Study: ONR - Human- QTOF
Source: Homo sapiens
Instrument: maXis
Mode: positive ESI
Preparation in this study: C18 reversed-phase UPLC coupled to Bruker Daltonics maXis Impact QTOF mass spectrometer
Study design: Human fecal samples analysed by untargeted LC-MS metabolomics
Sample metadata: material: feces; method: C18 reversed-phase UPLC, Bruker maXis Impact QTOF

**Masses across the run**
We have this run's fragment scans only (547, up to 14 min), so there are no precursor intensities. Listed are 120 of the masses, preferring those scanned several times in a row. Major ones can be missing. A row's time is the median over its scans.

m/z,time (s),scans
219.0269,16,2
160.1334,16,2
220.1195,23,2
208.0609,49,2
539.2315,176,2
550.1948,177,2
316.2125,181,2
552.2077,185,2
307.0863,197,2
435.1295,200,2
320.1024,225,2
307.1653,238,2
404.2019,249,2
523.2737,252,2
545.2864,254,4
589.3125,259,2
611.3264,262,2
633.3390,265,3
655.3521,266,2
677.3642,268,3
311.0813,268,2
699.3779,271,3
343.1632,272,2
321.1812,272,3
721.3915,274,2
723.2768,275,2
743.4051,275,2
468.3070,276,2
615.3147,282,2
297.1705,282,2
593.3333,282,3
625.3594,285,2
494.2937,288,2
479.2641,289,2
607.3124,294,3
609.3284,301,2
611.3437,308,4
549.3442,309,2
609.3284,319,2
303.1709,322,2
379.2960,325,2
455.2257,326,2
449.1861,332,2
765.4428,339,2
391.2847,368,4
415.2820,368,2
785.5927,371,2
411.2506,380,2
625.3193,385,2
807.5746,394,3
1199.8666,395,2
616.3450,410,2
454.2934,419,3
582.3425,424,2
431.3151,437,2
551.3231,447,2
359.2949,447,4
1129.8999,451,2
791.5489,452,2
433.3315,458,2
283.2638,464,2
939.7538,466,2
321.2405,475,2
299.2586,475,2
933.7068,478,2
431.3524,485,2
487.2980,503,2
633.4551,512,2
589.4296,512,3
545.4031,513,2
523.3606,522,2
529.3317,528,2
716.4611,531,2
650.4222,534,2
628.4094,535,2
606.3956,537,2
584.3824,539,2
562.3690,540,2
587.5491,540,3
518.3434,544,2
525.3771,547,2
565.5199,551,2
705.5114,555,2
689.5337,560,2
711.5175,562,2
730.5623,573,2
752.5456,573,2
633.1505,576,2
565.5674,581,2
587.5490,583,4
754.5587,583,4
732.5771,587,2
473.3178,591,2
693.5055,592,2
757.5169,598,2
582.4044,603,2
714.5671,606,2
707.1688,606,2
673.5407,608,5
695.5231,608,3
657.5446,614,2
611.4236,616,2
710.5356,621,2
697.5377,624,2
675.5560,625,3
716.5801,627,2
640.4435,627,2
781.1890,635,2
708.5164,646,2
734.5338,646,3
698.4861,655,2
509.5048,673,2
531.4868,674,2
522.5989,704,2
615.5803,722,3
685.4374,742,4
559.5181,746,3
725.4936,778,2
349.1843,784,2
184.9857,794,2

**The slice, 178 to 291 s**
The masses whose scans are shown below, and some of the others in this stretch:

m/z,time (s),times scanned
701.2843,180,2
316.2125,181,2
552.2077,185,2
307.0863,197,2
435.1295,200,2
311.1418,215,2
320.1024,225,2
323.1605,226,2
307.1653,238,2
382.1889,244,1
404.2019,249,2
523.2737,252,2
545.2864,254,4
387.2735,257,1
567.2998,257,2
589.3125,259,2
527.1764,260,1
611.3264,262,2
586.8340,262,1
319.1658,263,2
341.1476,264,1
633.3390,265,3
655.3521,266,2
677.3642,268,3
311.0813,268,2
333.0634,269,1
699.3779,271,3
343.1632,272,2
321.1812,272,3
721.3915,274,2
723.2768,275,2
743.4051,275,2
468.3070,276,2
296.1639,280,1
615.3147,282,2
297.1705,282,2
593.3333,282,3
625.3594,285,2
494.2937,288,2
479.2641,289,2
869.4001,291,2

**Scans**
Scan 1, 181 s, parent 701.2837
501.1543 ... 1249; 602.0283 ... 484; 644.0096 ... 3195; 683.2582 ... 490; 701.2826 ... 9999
Best ion formula, uncertain: C27H50NaO19+. Another ion of the same compound would help confirm this.

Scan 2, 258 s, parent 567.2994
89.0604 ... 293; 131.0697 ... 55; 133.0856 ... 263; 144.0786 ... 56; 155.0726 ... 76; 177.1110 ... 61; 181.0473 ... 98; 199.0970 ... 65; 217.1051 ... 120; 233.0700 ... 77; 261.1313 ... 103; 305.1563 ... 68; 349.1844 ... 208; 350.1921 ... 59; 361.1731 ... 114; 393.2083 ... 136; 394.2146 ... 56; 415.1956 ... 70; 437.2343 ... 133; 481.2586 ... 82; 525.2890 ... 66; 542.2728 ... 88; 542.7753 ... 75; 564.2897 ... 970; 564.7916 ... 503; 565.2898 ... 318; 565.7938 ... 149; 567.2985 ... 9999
By mass alone: 89.0604 C4H9O2+. Possible markers: 89.0604 (polyethylene glycol unit).

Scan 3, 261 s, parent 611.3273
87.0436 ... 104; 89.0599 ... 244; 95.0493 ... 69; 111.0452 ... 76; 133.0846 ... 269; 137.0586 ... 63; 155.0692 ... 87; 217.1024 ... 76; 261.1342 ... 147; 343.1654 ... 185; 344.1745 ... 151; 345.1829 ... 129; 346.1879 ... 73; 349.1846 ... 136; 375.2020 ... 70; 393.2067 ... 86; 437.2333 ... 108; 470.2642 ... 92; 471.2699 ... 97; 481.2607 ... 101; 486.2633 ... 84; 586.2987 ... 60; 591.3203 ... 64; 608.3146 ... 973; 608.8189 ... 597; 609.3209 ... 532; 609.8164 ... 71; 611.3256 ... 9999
By mass alone: 95.0493 C6H7O+, 89.0599 C4H9O2+. Possible markers: 89.0599 (polyethylene glycol unit).

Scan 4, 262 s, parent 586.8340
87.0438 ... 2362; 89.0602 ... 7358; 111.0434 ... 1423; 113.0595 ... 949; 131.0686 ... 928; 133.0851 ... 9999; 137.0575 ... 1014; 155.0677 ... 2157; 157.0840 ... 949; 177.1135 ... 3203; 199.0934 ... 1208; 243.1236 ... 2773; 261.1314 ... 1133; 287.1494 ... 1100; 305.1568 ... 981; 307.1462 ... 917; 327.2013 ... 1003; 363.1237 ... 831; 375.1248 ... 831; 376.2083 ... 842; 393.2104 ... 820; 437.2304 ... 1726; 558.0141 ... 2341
By mass alone: 113.0595 C6H9O2+, 89.0602 C4H9O2+, 87.0438 C4H7O2+. Possible markers: 89.0602 (polyethylene glycol unit).

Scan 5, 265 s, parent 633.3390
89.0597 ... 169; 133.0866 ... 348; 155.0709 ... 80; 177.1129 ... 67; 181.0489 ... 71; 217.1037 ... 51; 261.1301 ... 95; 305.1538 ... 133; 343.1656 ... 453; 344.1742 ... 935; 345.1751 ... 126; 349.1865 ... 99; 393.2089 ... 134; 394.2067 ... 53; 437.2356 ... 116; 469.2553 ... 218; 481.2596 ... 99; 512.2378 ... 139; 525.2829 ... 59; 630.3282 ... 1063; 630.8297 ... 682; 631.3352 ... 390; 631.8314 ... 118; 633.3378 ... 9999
By mass alone: 155.0709 C8H11O3+, 133.0866 C6H13O3+, 89.0597 C4H9O2+. Possible markers: 133.0866 (polyethylene glycol unit), 89.0597 (polyethylene glycol unit).

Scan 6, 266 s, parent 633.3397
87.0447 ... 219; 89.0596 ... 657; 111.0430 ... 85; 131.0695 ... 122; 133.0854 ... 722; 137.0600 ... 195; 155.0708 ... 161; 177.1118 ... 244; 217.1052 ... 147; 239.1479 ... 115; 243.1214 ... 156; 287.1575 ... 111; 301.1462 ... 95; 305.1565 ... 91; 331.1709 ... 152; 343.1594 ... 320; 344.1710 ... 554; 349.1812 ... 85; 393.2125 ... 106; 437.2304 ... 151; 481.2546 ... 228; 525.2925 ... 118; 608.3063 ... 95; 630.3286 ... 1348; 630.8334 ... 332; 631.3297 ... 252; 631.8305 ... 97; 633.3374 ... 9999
By mass alone: 155.0708 C8H11O3+, 137.0600 C8H9O2+, 89.0596 C4H9O2+, 87.0447 C4H7O2+. Possible markers: 89.0596 (polyethylene glycol unit).

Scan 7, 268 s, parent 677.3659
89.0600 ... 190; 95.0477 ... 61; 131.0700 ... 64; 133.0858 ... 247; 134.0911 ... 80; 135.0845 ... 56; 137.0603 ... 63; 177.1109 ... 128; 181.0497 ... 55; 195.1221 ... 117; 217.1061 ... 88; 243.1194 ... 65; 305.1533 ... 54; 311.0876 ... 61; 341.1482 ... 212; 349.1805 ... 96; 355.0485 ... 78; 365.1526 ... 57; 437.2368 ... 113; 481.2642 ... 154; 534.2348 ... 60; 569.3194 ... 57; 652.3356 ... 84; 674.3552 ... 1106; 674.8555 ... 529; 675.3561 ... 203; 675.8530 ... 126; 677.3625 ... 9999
By mass alone: 137.0603 C8H9O2+, 133.0858 C6H13O3+, 131.0700 C6H11O3+, 89.0600 C4H9O2+. Possible markers: 133.0858 (polyethylene glycol unit), 89.0600 (polyethylene glycol unit).

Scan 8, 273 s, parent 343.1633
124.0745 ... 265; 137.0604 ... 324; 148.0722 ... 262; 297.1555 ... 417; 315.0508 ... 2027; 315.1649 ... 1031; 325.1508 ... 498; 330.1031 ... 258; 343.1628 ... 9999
Best ion formula, uncertain: C17H24N2NaO4+. This scan alone may not settle the call.

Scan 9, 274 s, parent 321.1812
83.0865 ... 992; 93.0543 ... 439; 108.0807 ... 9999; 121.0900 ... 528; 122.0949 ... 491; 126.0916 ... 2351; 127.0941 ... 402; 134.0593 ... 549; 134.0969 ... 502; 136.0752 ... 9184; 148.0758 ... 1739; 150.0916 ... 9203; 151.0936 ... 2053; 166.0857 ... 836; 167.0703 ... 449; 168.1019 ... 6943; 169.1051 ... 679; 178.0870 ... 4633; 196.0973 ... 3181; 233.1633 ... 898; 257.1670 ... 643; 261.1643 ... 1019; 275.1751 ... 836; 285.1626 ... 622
Ion C17H25N2O4+, likely [M+H]+ of C17H24N2O4; structure open.
Fragment ions: m/z 83.0865 C6H11+; m/z 93.0543 C3H9O3+; m/z 108.0807 C7H10N+; m/z 126.0916 C7H12NO+; m/z 134.0593 C8H8NO+; m/z 134.0969 C9H12N+; m/z 136.0752 C8H10NO+; m/z 148.0758 C9H10NO+; m/z 150.0916 C9H12NO+; m/z 166.0857 C9H12NO2+; m/z 167.0703 C9H11O3+; m/z 168.1019 C9H14NO2+; m/z 178.0870 C10H12NO2+; m/z 196.0973 C10H14NO3+; m/z 275.1751 C16H23N2O2+

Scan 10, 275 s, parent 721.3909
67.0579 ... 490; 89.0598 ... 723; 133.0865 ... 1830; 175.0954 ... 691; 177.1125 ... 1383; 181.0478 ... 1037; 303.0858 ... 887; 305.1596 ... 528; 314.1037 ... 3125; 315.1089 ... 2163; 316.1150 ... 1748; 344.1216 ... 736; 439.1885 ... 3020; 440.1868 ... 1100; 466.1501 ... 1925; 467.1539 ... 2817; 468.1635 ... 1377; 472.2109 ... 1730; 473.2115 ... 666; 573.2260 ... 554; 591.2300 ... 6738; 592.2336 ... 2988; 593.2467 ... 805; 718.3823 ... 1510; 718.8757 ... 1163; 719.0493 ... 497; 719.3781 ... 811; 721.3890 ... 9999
By mass alone: 133.0865 C6H13O3+, 89.0598 C4H9O2+. Possible markers: 133.0865 (polyethylene glycol unit).

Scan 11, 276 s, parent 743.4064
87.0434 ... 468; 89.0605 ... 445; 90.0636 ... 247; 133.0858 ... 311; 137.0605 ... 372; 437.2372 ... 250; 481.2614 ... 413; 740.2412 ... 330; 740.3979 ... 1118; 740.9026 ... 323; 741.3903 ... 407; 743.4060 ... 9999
By mass alone: 137.0605 C8H9O2+, 133.0858 C6H13O3+. Possible markers: 133.0858 (polyethylene glycol unit).

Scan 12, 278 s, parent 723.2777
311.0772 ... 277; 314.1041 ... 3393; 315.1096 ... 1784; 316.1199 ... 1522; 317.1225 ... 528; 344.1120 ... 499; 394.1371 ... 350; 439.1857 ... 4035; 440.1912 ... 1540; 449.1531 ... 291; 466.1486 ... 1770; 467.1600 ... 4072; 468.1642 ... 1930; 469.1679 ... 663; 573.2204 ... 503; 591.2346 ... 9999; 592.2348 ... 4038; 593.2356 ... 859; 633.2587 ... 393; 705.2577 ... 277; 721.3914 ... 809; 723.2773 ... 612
Losses from the precursor: C5H8O4 to 591.2346. Tentative formulas, best first: C38H47N2O8S2+ 0.14.

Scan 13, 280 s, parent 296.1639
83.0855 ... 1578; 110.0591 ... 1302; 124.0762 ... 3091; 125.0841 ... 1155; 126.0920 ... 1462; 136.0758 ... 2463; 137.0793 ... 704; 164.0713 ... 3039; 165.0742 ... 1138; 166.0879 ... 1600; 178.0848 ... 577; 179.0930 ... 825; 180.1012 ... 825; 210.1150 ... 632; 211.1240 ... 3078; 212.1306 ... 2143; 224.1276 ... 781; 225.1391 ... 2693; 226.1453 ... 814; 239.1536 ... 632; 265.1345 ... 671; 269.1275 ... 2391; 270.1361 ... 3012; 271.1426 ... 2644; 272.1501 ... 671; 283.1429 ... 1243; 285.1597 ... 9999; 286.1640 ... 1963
By mass alone: 136.0758 C8H10NO+, 126.0920 C7H12NO+, 124.0762 C7H10NO+, 83.0855 C6H11+. Possible markers: 136.0758 (tyrosine immonium).

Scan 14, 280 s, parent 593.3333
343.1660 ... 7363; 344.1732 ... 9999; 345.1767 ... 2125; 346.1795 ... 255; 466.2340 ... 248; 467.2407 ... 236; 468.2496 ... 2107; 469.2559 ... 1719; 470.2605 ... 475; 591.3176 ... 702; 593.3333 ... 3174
Ion C33H45N4O6+, likely [M+H]+ of C33H44N4O6; structure open.
Fragment ions: m/z 343.1660 C19H23N2O4+; m/z 344.1732 C19H24N2O4+•; m/z 468.2496 C26H34N3O5+; m/z 593.3333 precursor
Candidates for C33H44N4O6 [M+H]+, with the chance of each: CCC1=C(C)C(=O)NC1CC1=NC(=Cc2[nH]c(CC3NC(=O)C(CC)C3C)c(C)c2CCC(=O)O)C(CCC(=O)O)=C1C (in silico) (12%); CCC=C(C)C(Cc1[nH]c(C=C2N=C(CC3NC(=O)C(C)=C3CC)C(C)=C2CCC(=O)O)c(CCC(=O)O)c1C)NC=O (4%); something else (84%)

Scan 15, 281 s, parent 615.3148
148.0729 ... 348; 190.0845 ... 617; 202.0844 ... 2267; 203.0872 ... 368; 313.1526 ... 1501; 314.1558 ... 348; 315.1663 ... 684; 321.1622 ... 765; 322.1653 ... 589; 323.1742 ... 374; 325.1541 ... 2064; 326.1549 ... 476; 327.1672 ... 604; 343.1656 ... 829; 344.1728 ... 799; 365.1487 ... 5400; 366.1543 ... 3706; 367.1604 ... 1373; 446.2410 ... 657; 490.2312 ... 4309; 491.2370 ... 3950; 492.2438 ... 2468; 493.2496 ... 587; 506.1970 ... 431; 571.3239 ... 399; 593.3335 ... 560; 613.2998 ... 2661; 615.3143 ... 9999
Elutes with scan 14, and the two masses fit one molecule, C33H44N4O6, as [M+H]+ there and [M+Na]+ here. Tentatively Urobilinogen, CCC1=C(C)C(Cc2[nH]c(Cc3[nH]c(CC4NC(=O)C(C)=C4CC)c(C)c3CCC(=O)O)c(CCC(=O)O)c2C)NC1=O (C33H44N4O6, [M+Na]+).
Fragment ions: m/z 148.0729 C7H11NNaO+; m/z 190.0845 C9H13NNaO2+; m/z 202.0844 C10H13NNaO2+; m/z 313.1526 C16H22N2NaO3+; m/z 315.1663 C13H23N4O5+; m/z 322.1653 C17H24NO5+; m/z 323.1742 C18H24N2NaO2+; m/z 325.1541 C19H21N2O3+; m/z 327.1672 C14H23N4O5+; m/z 343.1656 C19H23N2O4+; m/z 344.1728 C20H23N3NaO+; m/z 365.1487 C19H22N2NaO4+; m/z 446.2410 C25H33N3NaO3+; m/z 490.2312 C26H33N3NaO5+; m/z 615.3143 precursor
Candidates for C33H44N4O6 [M+Na]+, with the chance of each: Urobilinogen, CCC1=C(C)C(Cc2[nH]c(Cc3[nH]c(CC4NC(=O)C(C)=C4CC)c(C)c3CCC(=O)O)c(CCC(=O)O)c2C)NC1=O (62%); CCC1=C(C)C(Cc2[nH]c(Cc3[nH]c(CC4NC(=O)C(CC)=C4C)c(C)c3CCC(=O)O)c(CCC(=O)O)c2C)NC1=O (5%); something else (33%)

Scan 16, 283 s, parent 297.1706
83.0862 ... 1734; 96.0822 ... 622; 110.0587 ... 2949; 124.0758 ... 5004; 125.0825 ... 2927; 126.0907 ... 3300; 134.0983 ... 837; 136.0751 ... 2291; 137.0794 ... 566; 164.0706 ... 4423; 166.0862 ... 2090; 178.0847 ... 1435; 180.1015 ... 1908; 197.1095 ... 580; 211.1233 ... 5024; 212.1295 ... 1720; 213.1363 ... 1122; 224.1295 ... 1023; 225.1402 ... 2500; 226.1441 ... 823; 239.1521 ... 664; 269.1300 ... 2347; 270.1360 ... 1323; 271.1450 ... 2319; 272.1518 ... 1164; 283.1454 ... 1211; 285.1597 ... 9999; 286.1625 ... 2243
By mass alone: 125.0825 C5H9N4+, 124.0758 C7H10NO+.

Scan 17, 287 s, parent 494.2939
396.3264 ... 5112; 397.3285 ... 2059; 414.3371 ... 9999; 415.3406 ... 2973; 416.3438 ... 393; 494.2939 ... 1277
Ion C27H44NO5S+, likely [M+H]+ of C27H43NO5S; structure open.
Fragment ions: m/z 396.3264 C27H42NO+; m/z 414.3371 C27H44NO2+; m/z 494.2939 precursor

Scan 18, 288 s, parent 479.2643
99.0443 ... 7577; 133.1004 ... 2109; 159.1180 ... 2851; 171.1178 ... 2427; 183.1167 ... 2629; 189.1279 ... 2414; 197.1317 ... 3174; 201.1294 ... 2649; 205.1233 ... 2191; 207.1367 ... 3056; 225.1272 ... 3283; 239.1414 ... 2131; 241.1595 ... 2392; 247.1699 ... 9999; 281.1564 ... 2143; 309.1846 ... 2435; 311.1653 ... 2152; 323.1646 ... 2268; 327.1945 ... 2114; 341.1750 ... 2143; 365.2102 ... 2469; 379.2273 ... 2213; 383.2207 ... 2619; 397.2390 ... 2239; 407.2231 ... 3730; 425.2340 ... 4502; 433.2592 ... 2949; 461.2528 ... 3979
Ion C26H39O8+, likely [M+H]+ of C26H38O8; structure open.
Fragment ions: m/z 99.0443 C5H7O2+; m/z 133.1004 C10H13+; m/z 159.1180 C12H15+; m/z 171.1178 C13H15+; m/z 183.1167 C14H15+; m/z 189.1279 C13H17O+; m/z 205.1233 C13H17O2+; m/z 225.1272 C16H17O+; m/z 241.1595 C17H21O+; m/z 247.1699 C16H23O2+; m/z 379.2273 C25H31O3+; m/z 397.2390 C25H33O4+; m/z 407.2231 C26H31O4+; m/z 425.2340 C26H33O5+; m/z 433.2592 C25H37O6+; m/z 461.2528 C26H37O7+
Candidates for C26H38O8 [M+H]+, with the chance of each: C=C1CC2C(C)(CCC(=O)O)C(C(C)(C)O)CCC2(C)C2C(=O)OC(C)(C(=O)OC)C(=O)C12C (18%); C=C1CC2C(C)(CCC(=O)O)C(C(C)(C)O)CCC2(C)C2(C(=O)OC)C(=O)C(C)(O)C(=O)C12C (4%); something else (78%)

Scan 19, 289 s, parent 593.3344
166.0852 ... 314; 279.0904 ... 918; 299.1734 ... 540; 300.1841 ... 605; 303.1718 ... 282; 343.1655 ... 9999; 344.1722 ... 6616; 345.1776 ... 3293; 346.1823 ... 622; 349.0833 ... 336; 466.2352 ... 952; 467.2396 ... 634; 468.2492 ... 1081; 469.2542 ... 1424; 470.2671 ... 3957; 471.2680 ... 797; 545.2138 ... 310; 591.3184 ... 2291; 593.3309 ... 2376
Elutes with scan 15, and the two masses fit one molecule, C33H44N4O6, as [M+Na]+ there and [M+H]+ here. That would make the ion C33H45N4O6+.
Fragment ions: m/z 343.1655 C19H23N2O4+; m/z 466.2352 C26H32N3O5+; m/z 468.2492 C26H34N3O5+; m/z 593.3309 precursor
Candidates for C33H44N4O6 [M+H]+, with the chance of each: CCC1=C(C)C(=O)NC1CC1=NC(=Cc2[nH]c(CC3NC(=O)C(CC)C3C)c(C)c2CCC(=O)O)C(CCC(=O)O)=C1C (in silico) (12%); CCC=C(C)C(Cc1[nH]c(C=C2N=C(CC3NC(=O)C(C)=C3CC)C(C)=C2CCC(=O)O)c(CCC(=O)O)c1C)NC=O (4%); something else (84%)

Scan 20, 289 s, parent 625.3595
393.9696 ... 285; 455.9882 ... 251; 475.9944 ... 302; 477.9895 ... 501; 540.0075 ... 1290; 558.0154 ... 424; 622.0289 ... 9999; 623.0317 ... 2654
Best ion formula, uncertain: C34H49N4O7+. This scan alone may not settle the call. Much of the strong signal is not assigned to this ion.

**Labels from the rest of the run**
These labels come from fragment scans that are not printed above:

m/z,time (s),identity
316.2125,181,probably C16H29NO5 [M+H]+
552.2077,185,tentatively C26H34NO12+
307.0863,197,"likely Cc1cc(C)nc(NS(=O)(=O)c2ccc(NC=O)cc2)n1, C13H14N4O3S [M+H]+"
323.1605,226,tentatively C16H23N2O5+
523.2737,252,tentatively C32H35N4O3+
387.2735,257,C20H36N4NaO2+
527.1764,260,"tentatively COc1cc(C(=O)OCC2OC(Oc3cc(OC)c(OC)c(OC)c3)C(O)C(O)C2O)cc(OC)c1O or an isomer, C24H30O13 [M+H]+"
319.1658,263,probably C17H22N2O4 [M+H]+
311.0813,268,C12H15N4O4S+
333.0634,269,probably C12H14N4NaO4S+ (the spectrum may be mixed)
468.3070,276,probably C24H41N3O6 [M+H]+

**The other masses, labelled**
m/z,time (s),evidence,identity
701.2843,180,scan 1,tentatively C27H50NaO19+
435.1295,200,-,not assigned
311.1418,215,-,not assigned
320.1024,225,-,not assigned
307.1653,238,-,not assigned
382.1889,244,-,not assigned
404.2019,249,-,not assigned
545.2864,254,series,"likely an ethoxylated polymer, in a series with steps of C2H4O"
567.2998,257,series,"likely an ethoxylated polymer, in a series with steps of C2H4O"
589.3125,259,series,"likely an ethoxylated polymer, in a series with steps of C2H4O"
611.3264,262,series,"likely an ethoxylated polymer, in a series with steps of C2H4O"
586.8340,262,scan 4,not assigned
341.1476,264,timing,probably [M+Na]+ of the molecule that gives 319.1658 (C17H22N2O4)
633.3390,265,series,"likely an ethoxylated polymer, in a series with steps of C2H4O"
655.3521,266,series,"likely an ethoxylated polymer, in a series with steps of C2H4O"
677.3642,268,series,"likely an ethoxylated polymer, in a series with steps of C2H4O"
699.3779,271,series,"likely an ethoxylated polymer, in a series with steps of C2H4O"
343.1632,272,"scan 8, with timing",probably [M+Na]+ of the molecule that gives 321.1812 (C17H24N2O4)
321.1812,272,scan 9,probably C17H24N2O4 [M+H]+
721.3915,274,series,"likely an ethoxylated polymer, in a series with steps of C2H4O"
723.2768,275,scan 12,not assigned
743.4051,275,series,"likely an ethoxylated polymer, in a series with steps of C2H4O"
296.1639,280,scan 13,not assigned
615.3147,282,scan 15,"tentatively Urobilinogen, C33H44N4O6 [M+Na]+"
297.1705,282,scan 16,not assigned
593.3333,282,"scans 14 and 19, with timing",probably [M+H]+ of the molecule that gives 615.3147 (tentatively Urobilinogen)
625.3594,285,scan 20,tentatively C34H49N4O7+ (the spectrum may be mixed)
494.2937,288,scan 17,probably C27H43NO5S [M+H]+
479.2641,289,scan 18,probably C26H38O8 [M+H]+
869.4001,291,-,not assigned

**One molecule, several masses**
- At 263 s, 2 masses probably come from one molecule, C17H22N2O4: 319.1658 [M+H]+ and 341.1476 [M+Na]+.
- At 272 s, 2 masses probably come from one molecule, C17H24N2O4: 321.1812 [M+H]+ and 343.1632 [M+Na]+.
- At 282 s, 2 masses probably come from one molecule, tentatively Urobilinogen (C33H44N4O6): 615.3147 [M+Na]+ and 593.3333 [M+H]+.